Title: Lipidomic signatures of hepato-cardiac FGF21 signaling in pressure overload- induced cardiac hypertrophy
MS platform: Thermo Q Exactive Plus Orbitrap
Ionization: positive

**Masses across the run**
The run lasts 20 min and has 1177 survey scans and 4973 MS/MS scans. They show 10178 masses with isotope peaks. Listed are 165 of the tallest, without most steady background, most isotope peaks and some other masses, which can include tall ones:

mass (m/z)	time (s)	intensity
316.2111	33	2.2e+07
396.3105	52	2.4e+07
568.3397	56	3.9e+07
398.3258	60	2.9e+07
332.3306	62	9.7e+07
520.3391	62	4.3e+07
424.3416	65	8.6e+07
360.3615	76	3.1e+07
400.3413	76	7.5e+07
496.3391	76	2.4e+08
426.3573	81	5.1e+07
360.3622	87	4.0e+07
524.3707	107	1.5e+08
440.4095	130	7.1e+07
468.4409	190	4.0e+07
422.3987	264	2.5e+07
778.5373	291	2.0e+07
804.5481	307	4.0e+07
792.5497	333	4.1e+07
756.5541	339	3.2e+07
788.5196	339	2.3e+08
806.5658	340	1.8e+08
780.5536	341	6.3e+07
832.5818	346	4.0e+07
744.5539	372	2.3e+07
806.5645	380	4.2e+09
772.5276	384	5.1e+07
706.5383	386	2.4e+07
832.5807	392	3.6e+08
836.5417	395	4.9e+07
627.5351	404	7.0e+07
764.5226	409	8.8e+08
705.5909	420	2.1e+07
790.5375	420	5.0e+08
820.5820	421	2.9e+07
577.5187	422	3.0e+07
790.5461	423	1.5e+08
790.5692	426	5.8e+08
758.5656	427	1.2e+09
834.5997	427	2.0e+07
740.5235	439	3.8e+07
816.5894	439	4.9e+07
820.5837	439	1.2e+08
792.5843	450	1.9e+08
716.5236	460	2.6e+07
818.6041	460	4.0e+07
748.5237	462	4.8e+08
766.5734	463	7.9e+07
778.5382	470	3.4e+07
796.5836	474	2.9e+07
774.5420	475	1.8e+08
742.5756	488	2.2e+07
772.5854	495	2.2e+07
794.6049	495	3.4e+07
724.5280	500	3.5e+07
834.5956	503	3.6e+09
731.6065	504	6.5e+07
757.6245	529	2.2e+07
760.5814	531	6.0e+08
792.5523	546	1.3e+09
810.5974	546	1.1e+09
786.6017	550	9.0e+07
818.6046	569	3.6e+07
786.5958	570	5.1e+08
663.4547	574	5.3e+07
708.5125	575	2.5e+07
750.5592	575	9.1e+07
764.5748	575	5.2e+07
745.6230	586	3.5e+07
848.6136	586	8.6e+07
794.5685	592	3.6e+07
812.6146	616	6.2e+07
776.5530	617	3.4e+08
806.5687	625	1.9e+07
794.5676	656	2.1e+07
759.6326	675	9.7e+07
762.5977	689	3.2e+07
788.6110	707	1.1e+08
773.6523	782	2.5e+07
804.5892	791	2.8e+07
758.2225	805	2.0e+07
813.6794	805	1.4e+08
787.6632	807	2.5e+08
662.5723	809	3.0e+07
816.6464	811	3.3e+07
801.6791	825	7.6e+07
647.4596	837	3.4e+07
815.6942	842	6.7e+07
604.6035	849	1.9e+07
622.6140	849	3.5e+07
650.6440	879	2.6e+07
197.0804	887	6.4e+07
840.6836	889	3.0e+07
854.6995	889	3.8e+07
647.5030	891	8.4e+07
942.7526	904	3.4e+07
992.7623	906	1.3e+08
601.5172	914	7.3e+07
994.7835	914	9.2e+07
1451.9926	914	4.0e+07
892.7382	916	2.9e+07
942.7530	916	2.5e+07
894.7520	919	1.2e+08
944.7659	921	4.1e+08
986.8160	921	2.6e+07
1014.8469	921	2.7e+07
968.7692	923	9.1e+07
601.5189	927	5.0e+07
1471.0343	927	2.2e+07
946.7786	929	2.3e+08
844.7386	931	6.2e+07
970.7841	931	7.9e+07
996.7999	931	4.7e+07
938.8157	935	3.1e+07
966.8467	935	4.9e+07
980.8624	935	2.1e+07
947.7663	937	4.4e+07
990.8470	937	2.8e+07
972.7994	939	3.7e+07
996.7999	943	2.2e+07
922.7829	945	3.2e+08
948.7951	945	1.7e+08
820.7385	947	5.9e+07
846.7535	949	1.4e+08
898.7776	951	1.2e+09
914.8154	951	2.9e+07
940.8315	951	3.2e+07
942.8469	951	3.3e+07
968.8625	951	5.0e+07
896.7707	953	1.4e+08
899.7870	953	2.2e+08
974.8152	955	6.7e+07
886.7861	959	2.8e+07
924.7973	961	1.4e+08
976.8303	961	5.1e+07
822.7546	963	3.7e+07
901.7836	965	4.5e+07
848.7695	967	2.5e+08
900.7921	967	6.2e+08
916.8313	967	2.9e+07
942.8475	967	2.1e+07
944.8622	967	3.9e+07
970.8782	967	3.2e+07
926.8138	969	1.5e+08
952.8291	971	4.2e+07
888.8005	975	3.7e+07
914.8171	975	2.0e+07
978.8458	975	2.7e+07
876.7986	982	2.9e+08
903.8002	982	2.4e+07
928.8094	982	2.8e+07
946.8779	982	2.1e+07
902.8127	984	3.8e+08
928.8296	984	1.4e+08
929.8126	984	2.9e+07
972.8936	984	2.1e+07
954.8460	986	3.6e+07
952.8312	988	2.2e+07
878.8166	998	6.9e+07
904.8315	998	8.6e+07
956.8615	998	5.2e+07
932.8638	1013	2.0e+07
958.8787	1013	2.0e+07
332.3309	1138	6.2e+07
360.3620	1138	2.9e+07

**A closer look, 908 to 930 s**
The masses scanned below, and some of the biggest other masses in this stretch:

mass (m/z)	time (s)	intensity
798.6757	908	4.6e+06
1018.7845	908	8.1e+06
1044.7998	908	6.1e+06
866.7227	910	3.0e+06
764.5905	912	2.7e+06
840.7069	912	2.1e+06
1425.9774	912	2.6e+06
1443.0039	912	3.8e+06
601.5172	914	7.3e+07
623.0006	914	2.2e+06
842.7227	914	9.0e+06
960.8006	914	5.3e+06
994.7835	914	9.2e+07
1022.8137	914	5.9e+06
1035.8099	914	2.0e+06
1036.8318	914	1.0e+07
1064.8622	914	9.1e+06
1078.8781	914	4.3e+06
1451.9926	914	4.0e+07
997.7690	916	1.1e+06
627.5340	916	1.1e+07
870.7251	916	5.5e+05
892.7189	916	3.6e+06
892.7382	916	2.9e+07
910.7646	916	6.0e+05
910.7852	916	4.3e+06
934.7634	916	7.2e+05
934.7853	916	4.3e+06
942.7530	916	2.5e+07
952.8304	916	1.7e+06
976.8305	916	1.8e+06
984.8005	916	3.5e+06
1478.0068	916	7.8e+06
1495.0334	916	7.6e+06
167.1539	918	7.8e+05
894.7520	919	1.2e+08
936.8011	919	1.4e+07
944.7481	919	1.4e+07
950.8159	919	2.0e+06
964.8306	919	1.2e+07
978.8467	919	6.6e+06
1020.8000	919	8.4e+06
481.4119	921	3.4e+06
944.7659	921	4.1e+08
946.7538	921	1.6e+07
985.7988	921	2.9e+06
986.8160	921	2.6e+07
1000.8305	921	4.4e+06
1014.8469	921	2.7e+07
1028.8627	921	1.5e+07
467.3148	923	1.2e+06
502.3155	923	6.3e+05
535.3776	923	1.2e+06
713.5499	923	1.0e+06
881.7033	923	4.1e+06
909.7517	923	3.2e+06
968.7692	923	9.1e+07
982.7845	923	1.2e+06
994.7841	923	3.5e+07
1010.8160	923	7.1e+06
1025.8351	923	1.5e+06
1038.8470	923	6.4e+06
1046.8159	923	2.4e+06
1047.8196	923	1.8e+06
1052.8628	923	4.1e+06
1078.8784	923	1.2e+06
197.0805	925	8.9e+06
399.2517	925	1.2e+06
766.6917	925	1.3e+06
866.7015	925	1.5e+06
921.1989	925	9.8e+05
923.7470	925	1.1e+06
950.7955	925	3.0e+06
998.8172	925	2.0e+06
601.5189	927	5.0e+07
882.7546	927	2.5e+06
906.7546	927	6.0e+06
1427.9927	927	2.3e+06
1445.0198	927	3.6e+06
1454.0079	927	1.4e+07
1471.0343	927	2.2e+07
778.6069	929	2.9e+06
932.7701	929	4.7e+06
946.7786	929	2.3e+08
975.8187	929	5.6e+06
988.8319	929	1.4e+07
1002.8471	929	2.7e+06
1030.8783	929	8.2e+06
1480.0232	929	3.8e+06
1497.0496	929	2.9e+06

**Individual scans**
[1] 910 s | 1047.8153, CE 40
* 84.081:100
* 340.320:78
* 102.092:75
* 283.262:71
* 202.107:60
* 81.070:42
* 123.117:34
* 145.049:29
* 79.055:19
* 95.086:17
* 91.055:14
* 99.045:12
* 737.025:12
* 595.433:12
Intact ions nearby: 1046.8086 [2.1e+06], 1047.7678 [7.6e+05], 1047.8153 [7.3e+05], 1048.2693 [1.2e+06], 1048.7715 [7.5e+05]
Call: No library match. No formula scored well. Fragments with one fitting formula: 123.117 C9H15+, 99.045 C5H7O2+, 95.086 C7H11+, 91.055 C7H7+, 84.081 C5H10N+, 81.070 C6H9+, 79.055 C6H7+. Possible markers: 84.081 (lysine or pipecolate immonium). The spectrum may be mixed.

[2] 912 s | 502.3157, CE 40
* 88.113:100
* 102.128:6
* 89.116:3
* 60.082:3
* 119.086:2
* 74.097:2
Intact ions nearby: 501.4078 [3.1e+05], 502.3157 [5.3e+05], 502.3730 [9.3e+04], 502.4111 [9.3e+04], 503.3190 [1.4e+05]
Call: Ion formula probably C29H44NO6+. This spectrum alone may not be enough to confirm it. (p = 0.71)

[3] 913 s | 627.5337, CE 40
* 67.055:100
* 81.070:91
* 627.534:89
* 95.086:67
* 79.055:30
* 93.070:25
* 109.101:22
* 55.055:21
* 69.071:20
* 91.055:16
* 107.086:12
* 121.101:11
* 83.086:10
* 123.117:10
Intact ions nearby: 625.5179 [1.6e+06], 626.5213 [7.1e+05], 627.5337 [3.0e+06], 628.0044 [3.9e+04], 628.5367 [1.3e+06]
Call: Ion C41H71O4+, likely [M+H-H2O]+ of C41H72O5; structure open. (p = 0.87).
Annotated peaks: 55.055 = C4H7+ | 67.055 = C5H7+ | 69.071 = C5H9+ | 79.055 = C6H7+ | 81.070 = C6H9+ | 83.086 = C6H11+ | 91.055 = C7H7+ | 93.070 = C7H9+ | 95.086 = C7H11+ | 107.086 = C8H11+ | 109.101 = C8H13+ | 121.101 = C9H13+ | 123.117 = C9H15+ | 627.534 = C41H71O4+ precursor

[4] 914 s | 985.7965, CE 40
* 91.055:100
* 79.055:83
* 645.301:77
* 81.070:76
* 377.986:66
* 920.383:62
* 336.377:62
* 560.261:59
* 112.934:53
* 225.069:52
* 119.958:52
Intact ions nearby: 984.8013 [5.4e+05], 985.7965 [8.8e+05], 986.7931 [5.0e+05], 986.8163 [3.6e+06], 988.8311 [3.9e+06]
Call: Composition C63H105N2O6+; not identified further. This ion alone may not settle the call. (p = 0.97).
Annotated peaks: 79.055 = C6H7+ | 81.070 = C6H9+ | 91.055 = C7H7+

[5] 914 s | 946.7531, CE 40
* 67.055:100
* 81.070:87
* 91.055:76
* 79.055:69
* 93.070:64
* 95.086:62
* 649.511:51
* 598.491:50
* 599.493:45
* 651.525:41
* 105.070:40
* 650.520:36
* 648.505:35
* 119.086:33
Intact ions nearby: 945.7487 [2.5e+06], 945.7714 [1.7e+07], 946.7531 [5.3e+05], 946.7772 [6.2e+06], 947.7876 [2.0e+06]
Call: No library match. No formula scored well. Fragments with one fitting formula: 119.086 C9H11+, 105.070 C8H9+, 95.086 C7H11+, 93.070 C7H9+, 91.055 C7H7+, 81.070 C6H9+, 79.055 C6H7+, 67.055 C5H7+. Possible markers: 91.055 (benzyl or tropylium). The spectrum may be mixed.

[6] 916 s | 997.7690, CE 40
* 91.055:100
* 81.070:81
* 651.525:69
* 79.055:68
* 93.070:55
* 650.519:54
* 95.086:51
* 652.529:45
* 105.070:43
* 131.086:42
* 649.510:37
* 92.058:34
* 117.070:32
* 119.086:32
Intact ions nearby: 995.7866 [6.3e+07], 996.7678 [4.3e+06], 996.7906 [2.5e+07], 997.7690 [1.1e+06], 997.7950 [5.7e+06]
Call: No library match. No formula scored well. Fragments with one fitting formula: 131.086 C10H11+, 119.086 C9H11+, 117.070 C9H9+, 105.070 C8H9+, 95.086 C7H11+, 93.070 C7H9+, 91.055 C7H7+, 81.070 C6H9+, 79.055 C6H7+. Possible markers: 91.055 (benzyl or tropylium). The spectrum may be mixed.

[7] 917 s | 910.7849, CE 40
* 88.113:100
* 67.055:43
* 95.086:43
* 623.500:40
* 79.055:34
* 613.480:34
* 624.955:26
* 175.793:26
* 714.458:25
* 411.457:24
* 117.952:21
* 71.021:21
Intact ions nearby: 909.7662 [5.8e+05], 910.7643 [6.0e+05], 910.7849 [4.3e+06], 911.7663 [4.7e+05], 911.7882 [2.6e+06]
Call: Ion formula probably C58H104NO6+. (p = 0.76). Likely class: Glycerolipids.
Annotated peaks: 67.055 = C5H7+ | 79.055 = C6H7+ | 95.086 = C7H11+ | 411.457 = C28H59O+

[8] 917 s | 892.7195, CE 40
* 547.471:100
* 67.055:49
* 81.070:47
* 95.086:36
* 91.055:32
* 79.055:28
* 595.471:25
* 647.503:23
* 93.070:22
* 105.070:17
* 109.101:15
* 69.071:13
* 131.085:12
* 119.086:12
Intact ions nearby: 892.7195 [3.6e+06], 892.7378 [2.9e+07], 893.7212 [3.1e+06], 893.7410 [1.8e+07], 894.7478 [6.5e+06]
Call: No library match. No formula scored well. Fragments with one fitting formula: 131.085 C10H11+, 119.086 C9H11+, 109.101 C8H13+, 105.070 C8H9+, 95.086 C7H11+, 93.070 C7H9+, 91.055 C7H7+, 81.070 C6H9+, 79.055 C6H7+, 69.071 C5H9+, 67.055 C5H7+. Possible markers: 91.055 (benzyl or tropylium). The spectrum may be mixed.

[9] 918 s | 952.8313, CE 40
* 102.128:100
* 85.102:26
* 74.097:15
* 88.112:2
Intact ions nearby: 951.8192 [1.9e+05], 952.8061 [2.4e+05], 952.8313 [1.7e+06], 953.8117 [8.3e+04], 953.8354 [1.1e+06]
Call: Ion formula probably C61H110NO6+. (p = 0.69).
Annotated peaks: 85.102 = C6H13+

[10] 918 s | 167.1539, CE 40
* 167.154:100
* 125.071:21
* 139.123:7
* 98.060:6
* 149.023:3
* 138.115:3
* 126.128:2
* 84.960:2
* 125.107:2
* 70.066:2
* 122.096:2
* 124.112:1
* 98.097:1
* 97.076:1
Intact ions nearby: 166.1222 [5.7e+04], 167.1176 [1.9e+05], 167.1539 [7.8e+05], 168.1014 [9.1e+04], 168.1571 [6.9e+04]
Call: Ion formula probably C10H19N2+.

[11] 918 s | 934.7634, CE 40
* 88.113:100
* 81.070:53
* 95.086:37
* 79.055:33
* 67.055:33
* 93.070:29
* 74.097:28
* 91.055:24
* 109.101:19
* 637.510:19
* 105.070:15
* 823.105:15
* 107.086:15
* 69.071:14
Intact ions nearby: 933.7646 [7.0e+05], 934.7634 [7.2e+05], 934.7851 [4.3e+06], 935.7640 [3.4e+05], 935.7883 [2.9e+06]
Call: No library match. No formula scored well. Fragments with one fitting formula: 109.101 C8H13+, 107.086 C8H11+, 105.070 C8H9+, 95.086 C7H11+, 93.070 C7H9+, 91.055 C7H7+, 88.113 C5H14N+, 81.070 C6H9+, 79.055 C6H7+, 74.097 C4H12N+, 69.071 C5H9+, 67.055 C5H7+. Possible markers: 91.055 (benzyl or tropylium). The spectrum may be mixed.

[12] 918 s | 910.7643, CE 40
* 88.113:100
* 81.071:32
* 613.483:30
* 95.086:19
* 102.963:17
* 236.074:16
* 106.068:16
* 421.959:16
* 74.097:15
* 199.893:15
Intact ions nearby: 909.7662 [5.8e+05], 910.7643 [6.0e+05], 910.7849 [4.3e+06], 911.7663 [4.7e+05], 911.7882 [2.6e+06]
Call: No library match. No formula scored well. Fragments with one fitting formula: 95.086 C7H11+, 88.113 C5H14N+, 81.071 C6H9+, 74.097 C4H12N+. The spectrum may be mixed.

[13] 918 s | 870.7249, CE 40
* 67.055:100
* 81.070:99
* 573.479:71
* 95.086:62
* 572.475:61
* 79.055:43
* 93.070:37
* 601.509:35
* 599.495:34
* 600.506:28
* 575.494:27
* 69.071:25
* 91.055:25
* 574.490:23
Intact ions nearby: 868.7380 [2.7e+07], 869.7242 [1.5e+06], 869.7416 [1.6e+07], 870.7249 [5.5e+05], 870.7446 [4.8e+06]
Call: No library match. No formula scored well. Fragments with one fitting formula: 95.086 C7H11+, 93.070 C7H9+, 91.055 C7H7+, 81.070 C6H9+, 79.055 C6H7+, 69.071 C5H9+, 67.055 C5H7+. Possible markers: 91.055 (benzyl or tropylium). The spectrum may be mixed.

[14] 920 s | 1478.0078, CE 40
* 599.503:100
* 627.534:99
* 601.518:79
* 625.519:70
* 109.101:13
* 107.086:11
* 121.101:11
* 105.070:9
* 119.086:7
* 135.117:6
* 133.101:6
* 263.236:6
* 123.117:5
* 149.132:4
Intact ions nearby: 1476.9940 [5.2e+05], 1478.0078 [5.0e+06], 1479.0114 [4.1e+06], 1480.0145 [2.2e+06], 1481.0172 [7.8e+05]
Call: Composition C83H147O17P2+; not identified further. Some main peaks are unassigned, so the spectrum may be mixed.

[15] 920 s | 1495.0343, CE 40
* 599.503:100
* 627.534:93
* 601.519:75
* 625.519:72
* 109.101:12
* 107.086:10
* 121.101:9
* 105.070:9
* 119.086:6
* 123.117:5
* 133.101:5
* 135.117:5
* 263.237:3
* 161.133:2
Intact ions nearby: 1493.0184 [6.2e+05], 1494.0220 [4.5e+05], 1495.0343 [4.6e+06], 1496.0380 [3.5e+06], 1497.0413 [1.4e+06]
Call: Ion formula probably C83H150NO17P2+. Some main peaks are unassigned, so the spectrum may be mixed.

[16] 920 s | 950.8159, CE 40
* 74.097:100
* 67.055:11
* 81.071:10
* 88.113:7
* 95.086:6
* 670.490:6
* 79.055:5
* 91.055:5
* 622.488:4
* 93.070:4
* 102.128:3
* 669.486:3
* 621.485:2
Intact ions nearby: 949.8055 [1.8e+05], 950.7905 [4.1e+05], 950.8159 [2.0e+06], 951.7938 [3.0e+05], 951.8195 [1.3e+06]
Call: Composition C61H108NO6+; not identified further. (p = 0.96).
Annotated peaks: 67.055 = C5H7+ | 79.055 = C6H7+ | 81.071 = C6H9+ | 91.055 = C7H7+ | 95.086 = C7H11+ | 622.488 = C40H64NO4+

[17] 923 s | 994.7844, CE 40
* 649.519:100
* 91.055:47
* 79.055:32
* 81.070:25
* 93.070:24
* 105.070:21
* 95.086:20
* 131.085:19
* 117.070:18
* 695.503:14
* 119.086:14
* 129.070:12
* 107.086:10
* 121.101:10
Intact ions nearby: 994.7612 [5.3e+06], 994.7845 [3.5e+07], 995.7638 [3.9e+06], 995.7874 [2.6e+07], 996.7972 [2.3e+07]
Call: Lipid: TG 62:13 (C65H100O6, [M+NH4]+).
Annotated peaks: 79.055 = C6H7+ | 81.070 = C6H9+ | 91.055 = C7H7+ | 93.070 = C7H9+ | 95.086 = C7H11+ | 105.070 = C8H9+ | 107.086 = C8H11+ | 117.070 = C9H9+ | 119.086 = C9H11+ | 121.101 = C9H13+ | 129.070 = C10H9+ | 131.085 = C10H11+ | 649.519 = C43H69O4+ | 695.503 = C47H67O4+

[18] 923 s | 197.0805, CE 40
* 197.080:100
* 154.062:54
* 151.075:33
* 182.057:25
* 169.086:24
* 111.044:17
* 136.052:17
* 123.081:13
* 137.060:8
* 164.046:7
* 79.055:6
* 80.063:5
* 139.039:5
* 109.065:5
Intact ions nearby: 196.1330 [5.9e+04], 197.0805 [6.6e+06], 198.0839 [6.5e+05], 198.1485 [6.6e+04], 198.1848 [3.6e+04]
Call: Composition C10H13O4+; not identified further. (p = 1.00).
Annotated peaks: 79.055 = C6H7+ | 109.065 = C7H9O+ (C3H4O3 lost) | 111.044 = C6H7O2+ (C4H6O2 lost) | 123.081 = C8H11O+ (C2H2O3 lost) | 136.052 = C8H8O2+• | 137.060 = C8H9O2+ (C2H4O2 lost) | 139.039 = C7H7O3+ (C3H6O lost) | 151.075 = C9H11O2+ (CH2O2 lost) | 154.062 = C8H10O3+• | 164.046 = C9H8O3+• | 169.086 = C9H13O3+ (CO lost) | 182.057 = C9H10O4+• | 197.080 = C10H13O4+ precursor

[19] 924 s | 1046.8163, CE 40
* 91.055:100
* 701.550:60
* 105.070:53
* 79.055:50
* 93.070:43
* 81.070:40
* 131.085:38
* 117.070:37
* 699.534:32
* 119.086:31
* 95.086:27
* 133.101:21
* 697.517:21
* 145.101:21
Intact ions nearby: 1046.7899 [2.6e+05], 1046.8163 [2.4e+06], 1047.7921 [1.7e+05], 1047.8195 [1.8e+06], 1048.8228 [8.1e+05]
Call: Ion C69H108NO6+, likely [M+NH4]+ of C69H104O6; structure open. (p = 0.89).
Annotated peaks: 79.055 = C6H7+ | 81.070 = C6H9+ | 91.055 = C7H7+ | 93.070 = C7H9+ | 95.086 = C7H11+ | 105.070 = C8H9+ | 117.070 = C9H9+ | 119.086 = C9H11+ | 131.085 = C10H11+ | 133.101 = C10H13+ | 145.101 = C11H13+ | 697.517 = C47H69O4+ | 699.534 = C47H71O4+ | 701.550 = C47H73O4+

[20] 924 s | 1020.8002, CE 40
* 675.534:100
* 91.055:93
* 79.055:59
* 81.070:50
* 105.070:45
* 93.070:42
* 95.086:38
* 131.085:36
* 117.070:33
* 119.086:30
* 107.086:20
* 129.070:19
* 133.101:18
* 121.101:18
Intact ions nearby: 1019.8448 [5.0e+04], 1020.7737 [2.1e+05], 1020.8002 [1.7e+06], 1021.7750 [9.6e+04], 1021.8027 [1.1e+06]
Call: Ion formula probably C67H106NO6+.
Annotated peaks: 79.055 = C6H7+ | 81.070 = C6H9+ | 91.055 = C7H7+ | 93.070 = C7H9+ | 95.086 = C7H11+ | 105.070 = C8H9+ | 107.086 = C8H11+ | 117.070 = C9H9+ | 119.086 = C9H11+ | 121.101 = C9H13+ | 129.070 = C10H9+ | 131.085 = C10H11+ | 133.101 = C10H13+ | 675.534 = C45H71O4+

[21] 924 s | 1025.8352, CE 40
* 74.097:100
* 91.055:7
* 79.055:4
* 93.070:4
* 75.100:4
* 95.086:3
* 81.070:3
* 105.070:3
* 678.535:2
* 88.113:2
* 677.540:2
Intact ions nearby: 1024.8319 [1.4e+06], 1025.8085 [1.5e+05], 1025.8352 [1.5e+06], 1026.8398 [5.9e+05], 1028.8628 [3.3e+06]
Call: Ion formula probably C67H110NO6+. The selected precursor is its M+1 isotope peak. (p = 0.83)

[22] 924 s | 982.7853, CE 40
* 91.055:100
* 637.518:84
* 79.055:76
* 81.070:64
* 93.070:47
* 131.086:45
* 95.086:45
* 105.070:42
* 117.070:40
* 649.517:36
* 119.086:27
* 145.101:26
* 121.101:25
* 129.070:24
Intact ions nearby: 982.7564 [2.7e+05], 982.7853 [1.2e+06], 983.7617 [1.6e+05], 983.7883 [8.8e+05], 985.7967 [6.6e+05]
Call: Ion C64H104NO6+, likely [M+NH4]+ of C64H100O6; structure open. (p = 0.97). Likely class: Glycerolipids.
Annotated peaks: 79.055 = C6H7+ | 81.070 = C6H9+ | 91.055 = C7H7+ | 93.070 = C7H9+ | 95.086 = C7H11+ | 105.070 = C8H9+ | 117.070 = C9H9+ | 119.086 = C9H11+ | 121.101 = C9H13+ | 129.070 = C10H9+ | 131.086 = C10H11+ | 145.101 = C11H13+ | 637.518 = C42H69O4+ | 649.517 = C43H69O4+

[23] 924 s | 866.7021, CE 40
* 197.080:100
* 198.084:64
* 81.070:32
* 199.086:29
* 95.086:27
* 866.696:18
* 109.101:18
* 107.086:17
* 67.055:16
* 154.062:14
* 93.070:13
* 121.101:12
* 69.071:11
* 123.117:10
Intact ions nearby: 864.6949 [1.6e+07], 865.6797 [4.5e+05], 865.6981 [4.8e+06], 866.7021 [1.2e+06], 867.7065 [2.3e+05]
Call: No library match. No formula scored well. Fragments with one fitting formula: 123.117 C9H15+, 121.101 C9H13+, 109.101 C8H13+, 107.086 C8H11+, 95.086 C7H11+, 93.070 C7H9+, 81.070 C6H9+, 69.071 C5H9+, 67.055 C5H7+.

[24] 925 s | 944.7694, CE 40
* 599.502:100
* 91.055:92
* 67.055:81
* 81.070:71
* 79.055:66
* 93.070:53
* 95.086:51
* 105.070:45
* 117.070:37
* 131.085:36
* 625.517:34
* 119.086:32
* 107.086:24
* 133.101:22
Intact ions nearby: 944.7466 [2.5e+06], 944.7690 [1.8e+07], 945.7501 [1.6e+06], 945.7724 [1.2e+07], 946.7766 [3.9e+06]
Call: triacylglycerol; TG 58:10; C61H98O6; [M+NH4]+. Sum composition; the individual chains are not resolved.
Annotated peaks: 67.055 = C5H7+ | 79.055 = C6H7+ | 81.070 = C6H9+ | 91.055 = C7H7+ | 93.070 = C7H9+ | 95.086 = C7H11+ | 105.070 = C8H9+ | 107.086 = C8H11+ | 117.070 = C9H9+ | 119.086 = C9H11+ | 131.085 = C10H11+ | 133.101 = C10H13+ | 599.502 = C39H67O4+ | 625.517 = C41H69O4+

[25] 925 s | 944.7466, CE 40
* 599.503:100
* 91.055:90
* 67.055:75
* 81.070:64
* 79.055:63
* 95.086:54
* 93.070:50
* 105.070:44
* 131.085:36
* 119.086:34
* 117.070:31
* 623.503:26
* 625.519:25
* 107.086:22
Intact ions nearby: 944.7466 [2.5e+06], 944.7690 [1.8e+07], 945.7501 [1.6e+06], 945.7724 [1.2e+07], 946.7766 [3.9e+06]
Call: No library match. No formula scored well. Fragments with one fitting formula: 131.085 C10H11+, 119.086 C9H11+, 117.070 C9H9+, 107.086 C8H11+, 105.070 C8H9+, 95.086 C7H11+, 93.070 C7H9+, 91.055 C7H7+, 81.070 C6H9+, 79.055 C6H7+, 67.055 C5H7+. Possible markers: 91.055 (benzyl or tropylium). The spectrum may be mixed.

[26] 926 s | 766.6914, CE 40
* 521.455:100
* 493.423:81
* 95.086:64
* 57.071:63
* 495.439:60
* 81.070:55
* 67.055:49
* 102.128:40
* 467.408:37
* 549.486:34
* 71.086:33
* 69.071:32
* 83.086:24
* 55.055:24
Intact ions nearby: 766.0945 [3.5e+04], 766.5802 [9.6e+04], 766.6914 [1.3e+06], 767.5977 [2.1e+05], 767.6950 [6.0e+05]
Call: Composition C47H92NO6+; not identified further. (p = 1.00).
Annotated peaks: 55.055 = C4H7+ | 57.071 = C4H9+ | 67.055 = C5H7+ | 69.071 = C5H9+ | 71.086 = C5H11+ | 81.070 = C6H9+ | 83.086 = C6H11+ | 95.086 = C7H11+ | 521.455 = C33H61O4+ | 549.486 = C35H65O4+

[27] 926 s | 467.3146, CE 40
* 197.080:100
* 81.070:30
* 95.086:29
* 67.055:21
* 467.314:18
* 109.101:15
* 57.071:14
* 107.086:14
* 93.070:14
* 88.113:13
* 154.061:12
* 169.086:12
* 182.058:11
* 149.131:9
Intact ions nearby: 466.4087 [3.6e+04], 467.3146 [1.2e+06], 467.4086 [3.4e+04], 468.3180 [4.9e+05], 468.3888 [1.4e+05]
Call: Ion formula probably C30H43O4+. This scan alone may not settle the call. (p = 0.72).
Annotated peaks: 57.071 = C4H9+ | 67.055 = C5H7+ | 81.070 = C6H9+ | 93.070 = C7H9+ | 95.086 = C7H11+ | 107.086 = C8H11+ | 109.101 = C8H13+ | 169.086 = C9H13O3+ | 182.058 = C9H10O4+• | 197.080 = C10H13O4+ | 467.314 = C30H43O4+ precursor

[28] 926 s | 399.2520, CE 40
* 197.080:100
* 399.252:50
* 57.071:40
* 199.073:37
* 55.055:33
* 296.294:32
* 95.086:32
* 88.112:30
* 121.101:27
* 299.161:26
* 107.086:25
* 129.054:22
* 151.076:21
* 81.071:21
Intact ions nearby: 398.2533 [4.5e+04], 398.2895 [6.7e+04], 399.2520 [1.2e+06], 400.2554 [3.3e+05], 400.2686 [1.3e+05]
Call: Tentatively Tri(butoxyethyl)phosphate, CCCCOCCOP(=O)(OCCOCCCC)OCCOCCCC or a related isomer (C18H39O7P, [M+H]+). (p = 0.55).
Annotated peaks: 55.055 = C4H7+ | 57.071 = C4H9+ | 81.071 = C6H9+ | 95.086 = C7H11+ | 107.086 = C8H11+ | 121.101 = C9H13+ | 129.054 = C6H9O3+ | 151.076 = C9H11O2+ | 197.080 = C10H13O4+ | 199.073 = C6H16O5P+ | 399.252 = C18H40O7P+ precursor
Ranked candidates for C18H39O7P [M+H]+: Tri(butoxyethyl)phosphate, CCCCOCCOP(=O)(OCCOCCCC)OCCOCCCC, p=0.33 | something else, p=0.67

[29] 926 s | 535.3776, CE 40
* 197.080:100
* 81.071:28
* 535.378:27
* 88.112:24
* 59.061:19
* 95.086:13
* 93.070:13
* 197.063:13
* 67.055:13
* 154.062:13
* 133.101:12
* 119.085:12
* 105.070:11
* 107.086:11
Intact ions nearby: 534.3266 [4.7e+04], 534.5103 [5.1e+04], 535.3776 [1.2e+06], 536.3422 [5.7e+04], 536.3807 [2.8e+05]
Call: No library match. No formula scored well. Fragments with one fitting formula: 119.085 C9H11+, 107.086 C8H11+, 105.070 C8H9+, 95.086 C7H11+, 93.070 C7H9+, 88.112 C5H14N+, 81.071 C6H9+, 67.055 C5H7+, 59.061 C2H7N2+.

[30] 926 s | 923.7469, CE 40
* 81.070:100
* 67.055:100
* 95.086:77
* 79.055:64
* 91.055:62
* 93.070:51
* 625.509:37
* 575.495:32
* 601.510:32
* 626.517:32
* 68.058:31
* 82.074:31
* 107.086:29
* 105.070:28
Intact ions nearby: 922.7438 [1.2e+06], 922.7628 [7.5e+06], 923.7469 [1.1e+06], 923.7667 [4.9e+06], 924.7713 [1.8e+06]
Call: Ion formula probably C57H104KO6+. The spectrum may be mixed.
Annotated peaks: 67.055 = C5H7+ | 79.055 = C6H7+ | 81.070 = C6H9+ | 91.055 = C7H7+ | 93.070 = C7H9+ | 95.086 = C7H11+ | 105.070 = C8H9+ | 107.086 = C8H11+ | 575.495 = C39H68K+ | 601.510 = C41H70K+

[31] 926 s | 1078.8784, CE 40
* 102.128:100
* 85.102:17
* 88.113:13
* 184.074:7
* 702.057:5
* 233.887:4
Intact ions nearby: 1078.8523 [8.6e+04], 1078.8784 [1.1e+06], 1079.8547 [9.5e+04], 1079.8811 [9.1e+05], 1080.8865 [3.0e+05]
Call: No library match. No formula scored well. Fragments with one fitting formula: 102.128 C6H16N+, 88.113 C5H14N+, 85.102 C6H13+.

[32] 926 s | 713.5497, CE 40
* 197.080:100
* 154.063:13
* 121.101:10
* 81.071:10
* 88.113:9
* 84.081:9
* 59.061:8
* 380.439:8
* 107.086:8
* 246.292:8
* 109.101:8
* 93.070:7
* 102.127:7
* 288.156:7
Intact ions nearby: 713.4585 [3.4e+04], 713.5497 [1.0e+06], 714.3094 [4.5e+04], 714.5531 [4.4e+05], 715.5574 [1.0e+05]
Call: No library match. No formula scored well. Fragments with one fitting formula: 121.101 C9H13+, 109.101 C8H13+, 107.086 C8H11+, 93.070 C7H9+, 88.113 C5H14N+, 84.081 C5H10N+, 81.071 C6H9+, 59.061 C2H7N2+.

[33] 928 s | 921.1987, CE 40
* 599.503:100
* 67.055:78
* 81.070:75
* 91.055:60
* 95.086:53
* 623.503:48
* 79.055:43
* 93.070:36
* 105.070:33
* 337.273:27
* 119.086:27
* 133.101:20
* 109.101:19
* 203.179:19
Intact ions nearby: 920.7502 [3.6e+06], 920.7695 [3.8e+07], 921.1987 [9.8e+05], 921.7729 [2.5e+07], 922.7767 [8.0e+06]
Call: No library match. No formula scored well. Fragments with one fitting formula: 133.101 C10H13+, 119.086 C9H11+, 109.101 C8H13+, 105.070 C8H9+, 95.086 C7H11+, 93.070 C7H9+, 91.055 C7H7+, 81.070 C6H9+, 79.055 C6H7+, 67.055 C5H7+. Possible markers: 91.055 (benzyl or tropylium). The spectrum may be mixed.

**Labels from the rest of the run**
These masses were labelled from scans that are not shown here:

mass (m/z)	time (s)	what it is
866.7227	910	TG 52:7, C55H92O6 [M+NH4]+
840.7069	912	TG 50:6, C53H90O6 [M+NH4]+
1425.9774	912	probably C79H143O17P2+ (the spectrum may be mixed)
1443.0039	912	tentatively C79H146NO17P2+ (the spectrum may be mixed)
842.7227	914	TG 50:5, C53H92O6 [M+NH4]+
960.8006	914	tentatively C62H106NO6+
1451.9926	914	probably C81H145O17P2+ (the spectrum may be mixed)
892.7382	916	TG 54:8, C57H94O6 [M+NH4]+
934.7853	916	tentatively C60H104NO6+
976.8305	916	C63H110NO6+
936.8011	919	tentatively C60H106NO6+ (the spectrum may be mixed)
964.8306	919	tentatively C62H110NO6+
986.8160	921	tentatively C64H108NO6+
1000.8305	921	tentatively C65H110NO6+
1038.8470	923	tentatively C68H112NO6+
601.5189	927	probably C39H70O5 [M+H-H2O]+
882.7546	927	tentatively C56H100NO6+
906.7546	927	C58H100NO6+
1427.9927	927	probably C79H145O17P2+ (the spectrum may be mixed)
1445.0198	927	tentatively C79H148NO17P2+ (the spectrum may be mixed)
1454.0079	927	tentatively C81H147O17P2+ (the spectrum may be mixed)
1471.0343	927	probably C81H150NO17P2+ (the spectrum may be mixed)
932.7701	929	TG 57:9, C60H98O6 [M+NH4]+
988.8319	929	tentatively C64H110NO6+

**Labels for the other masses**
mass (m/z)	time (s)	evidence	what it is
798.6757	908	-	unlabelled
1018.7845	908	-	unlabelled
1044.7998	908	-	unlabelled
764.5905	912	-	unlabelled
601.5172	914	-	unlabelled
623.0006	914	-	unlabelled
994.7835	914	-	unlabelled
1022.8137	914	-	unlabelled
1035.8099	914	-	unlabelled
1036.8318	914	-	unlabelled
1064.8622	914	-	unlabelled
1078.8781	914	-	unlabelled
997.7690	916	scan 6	unlabelled
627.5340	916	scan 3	probably C41H72O5 [M+H-H2O]+
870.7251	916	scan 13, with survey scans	probably an isotope peak of 869.7250
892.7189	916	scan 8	unlabelled
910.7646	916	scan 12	unlabelled
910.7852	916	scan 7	tentatively C58H104NO6+
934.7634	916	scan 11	unlabelled
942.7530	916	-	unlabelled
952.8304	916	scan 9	tentatively C61H110NO6+
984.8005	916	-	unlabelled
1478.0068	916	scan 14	probably C83H147O17P2+ (the spectrum may be mixed)
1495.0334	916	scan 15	tentatively C83H150NO17P2+ (the spectrum may be mixed)
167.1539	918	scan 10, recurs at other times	tentatively C10H19N2+ (perhaps background, or a peak's tail)
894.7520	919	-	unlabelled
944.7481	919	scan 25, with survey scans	probably an isotope peak of 942.7530
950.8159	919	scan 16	C61H108NO6+
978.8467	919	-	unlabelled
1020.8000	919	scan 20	tentatively C67H106NO6+
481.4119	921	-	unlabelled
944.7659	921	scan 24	TG 58:10, C61H98O6 [M+NH4]+
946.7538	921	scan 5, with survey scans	probably an isotope peak of 944.7659
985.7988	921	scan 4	probably C63H105N2O6+
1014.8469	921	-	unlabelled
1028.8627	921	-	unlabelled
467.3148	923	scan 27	tentatively C30H43O4+
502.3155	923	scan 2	tentatively C29H44NO6+
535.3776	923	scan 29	unlabelled
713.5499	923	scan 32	unlabelled
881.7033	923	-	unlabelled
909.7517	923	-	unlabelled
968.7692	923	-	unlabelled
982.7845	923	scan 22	probably C64H100O6 [M+NH4]+
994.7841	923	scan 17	TG 62:13, C65H100O6 [M+NH4]+
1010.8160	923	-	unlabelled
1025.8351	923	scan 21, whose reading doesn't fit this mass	unlabelled
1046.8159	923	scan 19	probably C69H104O6 [M+NH4]+
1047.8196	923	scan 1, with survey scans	probably an isotope peak of 1046.8159
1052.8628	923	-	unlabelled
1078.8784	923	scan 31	unlabelled
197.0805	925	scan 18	C10H13O4+
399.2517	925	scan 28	tentatively Tri(butoxyethyl)phosphate or an isomer, C18H39O7P [M+H]+, usually a lab contaminant
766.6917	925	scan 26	C47H92NO6+
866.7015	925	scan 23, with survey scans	probably an isotope peak of 863.6912
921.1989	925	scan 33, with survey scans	probably an isotope peak of 920.1965
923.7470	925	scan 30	tentatively C57H104KO6+ (the spectrum may be mixed)
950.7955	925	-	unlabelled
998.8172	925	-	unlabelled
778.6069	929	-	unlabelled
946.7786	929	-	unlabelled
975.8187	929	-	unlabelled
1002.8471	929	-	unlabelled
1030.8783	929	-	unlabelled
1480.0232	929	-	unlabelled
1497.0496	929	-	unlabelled